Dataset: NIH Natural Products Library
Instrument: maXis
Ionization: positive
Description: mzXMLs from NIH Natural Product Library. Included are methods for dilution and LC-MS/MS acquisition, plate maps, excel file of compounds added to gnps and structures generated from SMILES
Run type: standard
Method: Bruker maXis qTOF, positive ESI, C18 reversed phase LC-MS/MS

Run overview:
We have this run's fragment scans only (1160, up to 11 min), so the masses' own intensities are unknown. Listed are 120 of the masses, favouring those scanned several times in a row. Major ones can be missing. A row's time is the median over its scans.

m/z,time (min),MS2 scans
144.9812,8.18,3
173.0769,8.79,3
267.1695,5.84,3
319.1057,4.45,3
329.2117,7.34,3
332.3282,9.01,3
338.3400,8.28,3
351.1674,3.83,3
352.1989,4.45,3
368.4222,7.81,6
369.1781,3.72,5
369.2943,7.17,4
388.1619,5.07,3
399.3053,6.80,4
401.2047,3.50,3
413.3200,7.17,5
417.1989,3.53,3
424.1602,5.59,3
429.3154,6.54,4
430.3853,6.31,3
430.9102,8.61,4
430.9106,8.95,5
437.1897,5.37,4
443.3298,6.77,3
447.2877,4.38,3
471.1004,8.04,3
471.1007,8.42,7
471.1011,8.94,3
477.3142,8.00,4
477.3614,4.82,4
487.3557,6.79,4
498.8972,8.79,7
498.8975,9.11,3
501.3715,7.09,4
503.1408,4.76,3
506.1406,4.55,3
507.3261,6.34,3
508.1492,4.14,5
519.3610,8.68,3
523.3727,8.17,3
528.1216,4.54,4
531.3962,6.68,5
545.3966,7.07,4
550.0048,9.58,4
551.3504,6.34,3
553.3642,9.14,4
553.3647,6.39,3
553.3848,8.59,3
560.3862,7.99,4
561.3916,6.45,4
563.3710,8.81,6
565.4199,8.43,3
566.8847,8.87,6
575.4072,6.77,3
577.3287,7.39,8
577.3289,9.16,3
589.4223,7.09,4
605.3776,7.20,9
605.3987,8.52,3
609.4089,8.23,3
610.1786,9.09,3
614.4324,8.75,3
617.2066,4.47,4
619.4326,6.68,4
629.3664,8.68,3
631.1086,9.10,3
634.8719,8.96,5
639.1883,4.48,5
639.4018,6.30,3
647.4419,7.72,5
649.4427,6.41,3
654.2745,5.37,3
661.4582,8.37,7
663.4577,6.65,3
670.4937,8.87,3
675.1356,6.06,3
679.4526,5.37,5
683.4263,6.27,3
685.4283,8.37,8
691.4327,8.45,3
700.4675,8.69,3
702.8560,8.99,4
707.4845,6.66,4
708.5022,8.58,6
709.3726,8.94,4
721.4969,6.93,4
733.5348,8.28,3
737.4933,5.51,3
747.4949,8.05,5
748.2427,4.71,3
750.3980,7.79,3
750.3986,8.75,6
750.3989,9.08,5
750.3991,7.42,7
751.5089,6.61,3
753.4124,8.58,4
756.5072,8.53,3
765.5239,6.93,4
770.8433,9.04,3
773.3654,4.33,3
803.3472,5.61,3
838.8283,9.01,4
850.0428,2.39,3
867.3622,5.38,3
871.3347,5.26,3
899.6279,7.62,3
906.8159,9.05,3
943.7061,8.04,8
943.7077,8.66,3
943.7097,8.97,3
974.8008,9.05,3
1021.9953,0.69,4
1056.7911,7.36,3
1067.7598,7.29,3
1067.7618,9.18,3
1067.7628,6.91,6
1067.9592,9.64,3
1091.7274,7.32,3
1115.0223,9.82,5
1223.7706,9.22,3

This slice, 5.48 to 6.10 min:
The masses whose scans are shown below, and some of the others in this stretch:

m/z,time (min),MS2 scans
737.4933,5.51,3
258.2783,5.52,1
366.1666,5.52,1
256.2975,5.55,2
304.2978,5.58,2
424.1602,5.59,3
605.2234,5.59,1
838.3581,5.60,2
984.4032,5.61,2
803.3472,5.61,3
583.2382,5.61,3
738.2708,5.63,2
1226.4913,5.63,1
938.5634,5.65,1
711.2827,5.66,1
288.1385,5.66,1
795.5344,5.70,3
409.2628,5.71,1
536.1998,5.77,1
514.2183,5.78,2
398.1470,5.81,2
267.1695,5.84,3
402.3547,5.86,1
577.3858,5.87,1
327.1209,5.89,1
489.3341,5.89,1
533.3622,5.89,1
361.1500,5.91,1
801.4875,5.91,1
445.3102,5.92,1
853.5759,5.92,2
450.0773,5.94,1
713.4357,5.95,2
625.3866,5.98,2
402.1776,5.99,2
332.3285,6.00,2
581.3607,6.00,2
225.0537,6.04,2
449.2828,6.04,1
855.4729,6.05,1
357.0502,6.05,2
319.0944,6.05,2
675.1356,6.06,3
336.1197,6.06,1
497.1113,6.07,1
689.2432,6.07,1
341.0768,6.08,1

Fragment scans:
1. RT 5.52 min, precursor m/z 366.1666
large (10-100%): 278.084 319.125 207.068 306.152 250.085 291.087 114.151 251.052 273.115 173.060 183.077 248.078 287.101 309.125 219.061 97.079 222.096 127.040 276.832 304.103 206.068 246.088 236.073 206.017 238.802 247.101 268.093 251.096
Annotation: The ion is C22H24NO4+. A better scan would help confirm this.

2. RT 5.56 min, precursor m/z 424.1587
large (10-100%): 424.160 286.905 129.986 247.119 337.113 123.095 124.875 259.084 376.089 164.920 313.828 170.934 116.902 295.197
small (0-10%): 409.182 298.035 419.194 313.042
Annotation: Tentative composition C24H23N3NaO3+. This ion alone may not settle the call. Much of the strong signal is not assigned to this ion.

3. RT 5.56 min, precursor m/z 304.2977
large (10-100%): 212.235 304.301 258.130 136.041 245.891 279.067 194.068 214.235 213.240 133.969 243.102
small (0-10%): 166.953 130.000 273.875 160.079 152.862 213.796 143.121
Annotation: The ion is C21H38N+. A better scan would help confirm this. Much of the strong signal is not assigned to this ion.

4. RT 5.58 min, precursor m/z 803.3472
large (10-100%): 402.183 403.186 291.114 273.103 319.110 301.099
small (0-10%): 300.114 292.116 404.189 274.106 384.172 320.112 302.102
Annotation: Tentatively COc1cccc(-c2nc(C(=O)NCC3CCCO3)cc3c2[nH]c2ccccc23)c1 or a related isomer (C24H23N3O3, [2M+H]+). This ion alone may not settle the call.
Peak assignments: 300.114 C19H14N3O+; 291.114 C18H15N2O2+; 273.103 C18H13N2O+

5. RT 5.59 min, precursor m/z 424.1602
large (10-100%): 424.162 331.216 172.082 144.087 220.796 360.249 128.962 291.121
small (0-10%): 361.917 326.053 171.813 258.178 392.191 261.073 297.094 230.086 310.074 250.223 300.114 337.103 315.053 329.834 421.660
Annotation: Elutes with scan 4, and together they fit one molecule, C24H23N3O3, as [2M+H]+ there and [M+Na]+ here. The ion is then C24H23N3NaO3+.

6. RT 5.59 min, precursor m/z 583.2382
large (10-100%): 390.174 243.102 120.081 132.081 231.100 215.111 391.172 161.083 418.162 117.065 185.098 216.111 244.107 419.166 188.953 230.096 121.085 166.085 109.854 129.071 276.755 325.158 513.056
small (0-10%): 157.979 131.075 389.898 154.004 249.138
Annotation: Candidate ion formulas, none certain: C27H36N4NaO9+ 0.12. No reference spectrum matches.

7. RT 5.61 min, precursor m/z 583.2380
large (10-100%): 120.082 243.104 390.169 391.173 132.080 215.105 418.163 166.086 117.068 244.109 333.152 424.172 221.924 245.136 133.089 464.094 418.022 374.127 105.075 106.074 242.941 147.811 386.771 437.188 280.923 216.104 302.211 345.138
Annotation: Candidate ion formulas, none certain: C26H39N4O9S+ 0.14. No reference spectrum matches.

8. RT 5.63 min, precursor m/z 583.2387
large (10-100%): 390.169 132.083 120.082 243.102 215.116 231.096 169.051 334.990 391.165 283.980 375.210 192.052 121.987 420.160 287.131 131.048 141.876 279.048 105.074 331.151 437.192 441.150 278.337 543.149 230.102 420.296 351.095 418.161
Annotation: Candidate ion formulas, none certain: C26H39N4O9S+ 0.14. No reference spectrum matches.

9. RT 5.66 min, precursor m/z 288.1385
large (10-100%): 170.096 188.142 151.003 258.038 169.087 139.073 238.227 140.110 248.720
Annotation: Likely Acetamide, N,N,2-triphenyl-, O=C(Cc1ccccc1)N(c1ccccc1)c1ccccc1 (C20H17NO, [M+H]+). Much of the strong signal is not assigned to this ion.

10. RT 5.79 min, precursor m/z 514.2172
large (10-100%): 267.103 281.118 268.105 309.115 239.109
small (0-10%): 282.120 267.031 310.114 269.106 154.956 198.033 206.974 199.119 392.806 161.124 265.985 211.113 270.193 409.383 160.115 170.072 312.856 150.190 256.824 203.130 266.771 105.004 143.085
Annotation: The ion is C31H32NO6+. Class: Coumarins and derivatives.
Peak assignments: 309.115 C19H17O4+; 281.118 C18H17O3+; 267.103 C17H15O3+; 239.109 C16H15O2+

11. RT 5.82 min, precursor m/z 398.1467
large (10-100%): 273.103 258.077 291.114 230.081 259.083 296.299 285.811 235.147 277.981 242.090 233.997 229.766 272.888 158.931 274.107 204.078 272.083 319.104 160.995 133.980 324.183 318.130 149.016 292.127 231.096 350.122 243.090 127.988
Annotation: Tentative composition C24H20N3O3+.

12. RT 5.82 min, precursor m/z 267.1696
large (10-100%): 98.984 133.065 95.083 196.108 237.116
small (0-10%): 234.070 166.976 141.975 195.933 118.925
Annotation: Tentative composition C12H28O4P+. Class: Organic phosphoric acids and derivatives.
Peak assignments: 98.984 H4O4P+ (C12H24 lost)
Candidates for C12H27O4P [M+H]+, with the chance of each: Tributyl phosphate, CCCCOP(=O)(OCCCC)OCCCC (0.16); not listed (0.84)

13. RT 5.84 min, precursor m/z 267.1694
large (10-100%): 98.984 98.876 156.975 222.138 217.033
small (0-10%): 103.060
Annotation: The ion is C12H28O4P+. Class: Organic phosphoric acids and derivatives. A better scan would help confirm this.
Peak assignments: 98.984 H4O4P+ (C12H24 lost)
Candidates for C12H27O4P [M+H]+, with the chance of each: Tributyl phosphate, CCCCOP(=O)(OCCCC)OCCCC (0.31); Triisobutyl phosphate, CC(C)COP(=O)(OCC(C)C)OCC(C)C (0.04); not listed (0.65)

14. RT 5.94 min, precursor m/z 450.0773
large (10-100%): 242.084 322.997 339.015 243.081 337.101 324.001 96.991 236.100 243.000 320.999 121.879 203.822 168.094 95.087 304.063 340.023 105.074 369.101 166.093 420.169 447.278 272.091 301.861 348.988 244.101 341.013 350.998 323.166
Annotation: Low-mass fragments fit 95.087 C7H11+. Candidate ion formulas, none certain: C19H20N3O6S2+ 0.18. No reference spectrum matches.

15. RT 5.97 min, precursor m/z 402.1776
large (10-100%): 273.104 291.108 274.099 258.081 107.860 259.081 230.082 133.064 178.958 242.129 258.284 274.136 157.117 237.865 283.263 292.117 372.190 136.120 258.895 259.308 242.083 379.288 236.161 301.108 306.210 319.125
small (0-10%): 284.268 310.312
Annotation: Tentative composition C24H24N3O3+.
Peak assignments: 319.125 C23H15N2+; 274.136 C18H16N3+ (C6H8O3 lost); 274.099 C17H12N3O+ (C7H12O2 lost); 273.104 C18H13N2O+ (C6H11NO2 lost); 242.129 C14H16N3O+ (C10H8O2 lost); 242.083 C14H12NO3+ (C10H12N2 lost); 230.082 C13H12NO3+ (C11H12N2 lost); 133.064 C9H9O+
Candidates for C24H23N3O3 [M+H]+, with the chance of each: COc1cccc(-c2[nH]c(C(=O)NCC3CCCO3)cc3c4ccccc4nc2-3)c1 (0.19); COc1ccccc1-c1[nH]c(C(=O)NCC2CCCO2)cc2c3ccccc3nc1-2 (0.13); COc1ccc(-c2[nH]c(C(=O)NCC3CCCO3)cc3c4ccccc4nc2-3)cc1 (0.11); COc1ccccc1-c1nc(C(=O)NCC2CCCO2)cc2c1[nH]c1ccccc12 (0.07); COc1cccc(-c2nc(C(=O)NCC3CCCO3)cc3c2[nH]c2ccccc23)c1 (0.04); not listed (0.46)

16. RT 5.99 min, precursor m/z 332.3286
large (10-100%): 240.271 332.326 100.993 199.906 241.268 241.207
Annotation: Tentatively Benzyl-dimethyl-tetradecylammonium, CCCCCCCCCCCCCC[N+](C)(C)Cc1ccccc1 or a related isomer (C23H42N, [M]+). Class: Benzene and substituted derivatives.
Peak assignments: 240.271 C16H34N+ (C7H8 lost)

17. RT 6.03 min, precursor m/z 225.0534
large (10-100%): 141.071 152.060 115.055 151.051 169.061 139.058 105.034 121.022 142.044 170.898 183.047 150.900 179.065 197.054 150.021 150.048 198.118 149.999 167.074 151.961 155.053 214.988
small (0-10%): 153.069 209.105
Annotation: The ion is C14H9O3+. A better scan would help confirm this. Much of the strong signal is not assigned to this ion.

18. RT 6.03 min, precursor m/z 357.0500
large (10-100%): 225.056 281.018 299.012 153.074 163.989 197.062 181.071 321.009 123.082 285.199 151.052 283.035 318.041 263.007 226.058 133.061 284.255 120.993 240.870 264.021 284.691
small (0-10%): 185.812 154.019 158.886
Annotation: Tentative composition C20H14KO4+. This ion alone may not settle the call. Much of the strong signal is not assigned to this ion.

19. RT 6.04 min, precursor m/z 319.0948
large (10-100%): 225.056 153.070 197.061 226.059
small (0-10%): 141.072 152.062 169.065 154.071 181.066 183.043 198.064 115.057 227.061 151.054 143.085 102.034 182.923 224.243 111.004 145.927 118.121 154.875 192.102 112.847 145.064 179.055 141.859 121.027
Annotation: Likely Phenolphthalein, O=C1OC(c2ccc(O)cc2)(c2ccc(O)cc2)c2ccccc21 (C20H14O4, [M+H]+).
Peak assignments: 225.056 C14H9O3+ from *C1(c2ccc(O)cc2)OC(=O)c2ccccc21; 197.061 C13H9O2+ (C7H6O2 lost); 169.065 C12H9O+ (C8H6O3 lost); 153.070 C12H9+ (C8H6O4 lost); 141.072 C11H9+ (C9H6O4 lost)
Candidates for C20H14O4 [M+H]+, with the chance of each: Phenolphthalein, O=C1OC(c2ccc(O)cc2)(c2ccc(O)cc2)c2ccccc21 (0.73); 2,10-dihydroxy-10-(4-hydroxyphenyl)anthracen-9-one, O=C1c2ccccc2C(O)(c2ccc(O)cc2)c2ccc(O)cc21 (0.04); not listed (0.23)

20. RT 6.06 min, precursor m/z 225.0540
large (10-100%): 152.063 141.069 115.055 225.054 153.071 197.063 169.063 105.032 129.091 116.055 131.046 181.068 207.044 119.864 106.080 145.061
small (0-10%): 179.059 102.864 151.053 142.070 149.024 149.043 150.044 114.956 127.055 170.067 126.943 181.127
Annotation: The ion is C14H9O3+.
Peak assignments: 225.054 precursor; 153.071 C12H9+ (C2O3 lost); 151.053 C12H7+ (C2H2O3 lost); 149.024 C8H5O3+ (C6H4 lost); 141.069 C11H9+ (C3O3 lost); 127.055 C10H7+ (C4H2O3 lost); 105.032 C7H5O+ (C7H4O2 lost)
Candidates for C14H8O3 [M+H]+, with the chance of each: benzo[d][2]benzoxepine-5,7-dione, O=c1oc(=O)c2ccccc2c2ccccc12 (0.14); not listed (0.86)

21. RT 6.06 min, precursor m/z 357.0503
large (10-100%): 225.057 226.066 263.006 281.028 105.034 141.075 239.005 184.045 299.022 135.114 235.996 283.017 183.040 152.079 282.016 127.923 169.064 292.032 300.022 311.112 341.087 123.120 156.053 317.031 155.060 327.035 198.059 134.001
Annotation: Elutes with scan 19, and the two masses fit one molecule, C20H14O4, as [M+H]+ there and [M+K]+ here. That would make the ion C20H14KO4+.

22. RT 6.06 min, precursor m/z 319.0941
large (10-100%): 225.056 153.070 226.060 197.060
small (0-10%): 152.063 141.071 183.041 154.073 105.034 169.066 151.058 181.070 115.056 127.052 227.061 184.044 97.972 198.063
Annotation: Likely Phenolphthalein, O=C1OC(c2ccc(O)cc2)(c2ccc(O)cc2)c2ccccc21 (C20H14O4, [M+H]+).
Peak assignments: 225.056 C14H9O3+ from *C1(c2ccc(O)cc2)OC(=O)c2ccccc21; 197.060 C13H9O2+ (C7H6O2 lost); 153.070 C12H9+ (C8H6O4 lost); 141.071 C11H9+ (C9H6O4 lost)
Candidates for C20H14O4 [M+H]+, with the chance of each: Phenolphthalein, O=C1OC(c2ccc(O)cc2)(c2ccc(O)cc2)c2ccccc21 (0.74); 2,10-dihydroxy-10-(4-hydroxyphenyl)anthracen-9-one, O=C1c2ccccc2C(O)(c2ccc(O)cc2)c2ccc(O)cc21 (0.04); not listed (0.22)

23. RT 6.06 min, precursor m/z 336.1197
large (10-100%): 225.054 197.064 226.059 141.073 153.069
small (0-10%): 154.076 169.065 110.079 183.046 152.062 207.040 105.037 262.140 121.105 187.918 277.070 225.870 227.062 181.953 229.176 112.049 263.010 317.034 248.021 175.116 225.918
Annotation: Elutes with scan 19, and the two masses fit one molecule, C20H14O4, as [M+H]+ there and [M+NH4]+ here. That would make the ion C20H18NO4+.
Peak assignments: 225.054 C14H9O3+ (C6H9NO lost); 183.046 C12H7O2+ (C8H11NO2 lost); 169.065 C12H9O+ (C8H9NO3 lost); 153.069 C12H9+ (C8H9NO4 lost)

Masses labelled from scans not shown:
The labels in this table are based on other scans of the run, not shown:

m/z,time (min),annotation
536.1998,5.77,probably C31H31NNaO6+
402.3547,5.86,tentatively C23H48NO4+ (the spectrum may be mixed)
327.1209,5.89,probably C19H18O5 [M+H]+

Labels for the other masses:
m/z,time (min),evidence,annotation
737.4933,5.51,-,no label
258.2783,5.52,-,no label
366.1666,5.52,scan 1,probably C22H24NO4+
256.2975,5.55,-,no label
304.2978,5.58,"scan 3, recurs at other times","probably C21H38N+ (the spectrum may be mixed) (perhaps background, or a peak's tail)"
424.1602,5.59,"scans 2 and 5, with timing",probably [M+Na]+ of the molecule that gives 803.3472 (C24H23N3O3)
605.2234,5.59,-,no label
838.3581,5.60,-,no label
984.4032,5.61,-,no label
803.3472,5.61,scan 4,"tentatively COc1cccc(-c2nc(C(=O)NCC3CCCO3)cc3c2[nH]c2ccccc23)c1 or an isomer, C24H23N3O3 [2M+H]+"
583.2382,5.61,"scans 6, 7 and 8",no label
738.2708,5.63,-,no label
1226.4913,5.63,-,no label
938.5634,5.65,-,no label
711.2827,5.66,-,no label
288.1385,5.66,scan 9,"likely Acetamide, N,N,2-triphenyl-, C20H17NO [M+H]+ (the spectrum may be mixed)"
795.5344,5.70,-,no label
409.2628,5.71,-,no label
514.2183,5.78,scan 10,C31H32NO6+
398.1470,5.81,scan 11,tentatively C24H20N3O3+
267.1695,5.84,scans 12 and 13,tentatively C12H28O4P+
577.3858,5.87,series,"probably a PEG-type polymer or detergent, one of a series with steps of C2H4O"
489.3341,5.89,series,"probably a PEG-type polymer or detergent, one of a series with steps of C2H4O"
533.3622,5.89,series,"probably a PEG-type polymer or detergent, one of a series with steps of C2H4O"
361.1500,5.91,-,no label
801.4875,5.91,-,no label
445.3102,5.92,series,"probably a PEG-type polymer or detergent, one of a series with steps of C2H4O"
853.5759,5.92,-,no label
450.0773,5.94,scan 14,no label
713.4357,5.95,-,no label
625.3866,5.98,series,"probably a PEG-type polymer or detergent, one of a series with steps of C2H4O"
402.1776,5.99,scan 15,tentatively C24H24N3O3+
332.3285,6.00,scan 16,"tentatively Benzyl-dimethyl-tetradecylammonium or an isomer, C23H42N [M]+, usually a lab contaminant"
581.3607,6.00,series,"probably a PEG-type polymer or detergent, one of a series with steps of C2H4O"
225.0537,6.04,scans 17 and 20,probably C14H9O3+ (the spectrum may be mixed)
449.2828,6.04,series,"probably a PEG-type polymer or detergent, one of a series with steps of C2H4O"
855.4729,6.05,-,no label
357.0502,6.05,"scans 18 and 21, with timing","probably [M+K]+ of the molecule that gives 319.0944 (likely Phenolphthalein), usually a lab contaminant"
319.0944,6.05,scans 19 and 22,"likely Phenolphthalein, C20H14O4 [M+H]+, usually a lab contaminant"
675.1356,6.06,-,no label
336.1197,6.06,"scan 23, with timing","probably [M+NH4]+ of the molecule that gives 319.0944 (likely Phenolphthalein), usually a lab contaminant"
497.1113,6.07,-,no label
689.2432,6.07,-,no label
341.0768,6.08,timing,"probably [M+Na]+ of the molecule that gives 319.0944 (likely Phenolphthalein), usually a lab contaminant"

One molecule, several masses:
- At 5.61 min, 2 masses probably come from one molecule, tentatively COc1cccc(-c2nc(C(=O)NCC3CCCO3)cc3c2[nH]c2ccccc23)c1 or an isomer (C24H23N3O3): 803.3472 [2M+H]+ and 424.1602 [M+Na]+.
- At 6.05 min, 4 masses probably come from one molecule, likely Phenolphthalein (C20H14O4), usually a lab contaminant: 319.0944 [M+H]+, 341.0768 [M+Na]+, 336.1197 [M+NH4]+ and 357.0502 [M+K]+.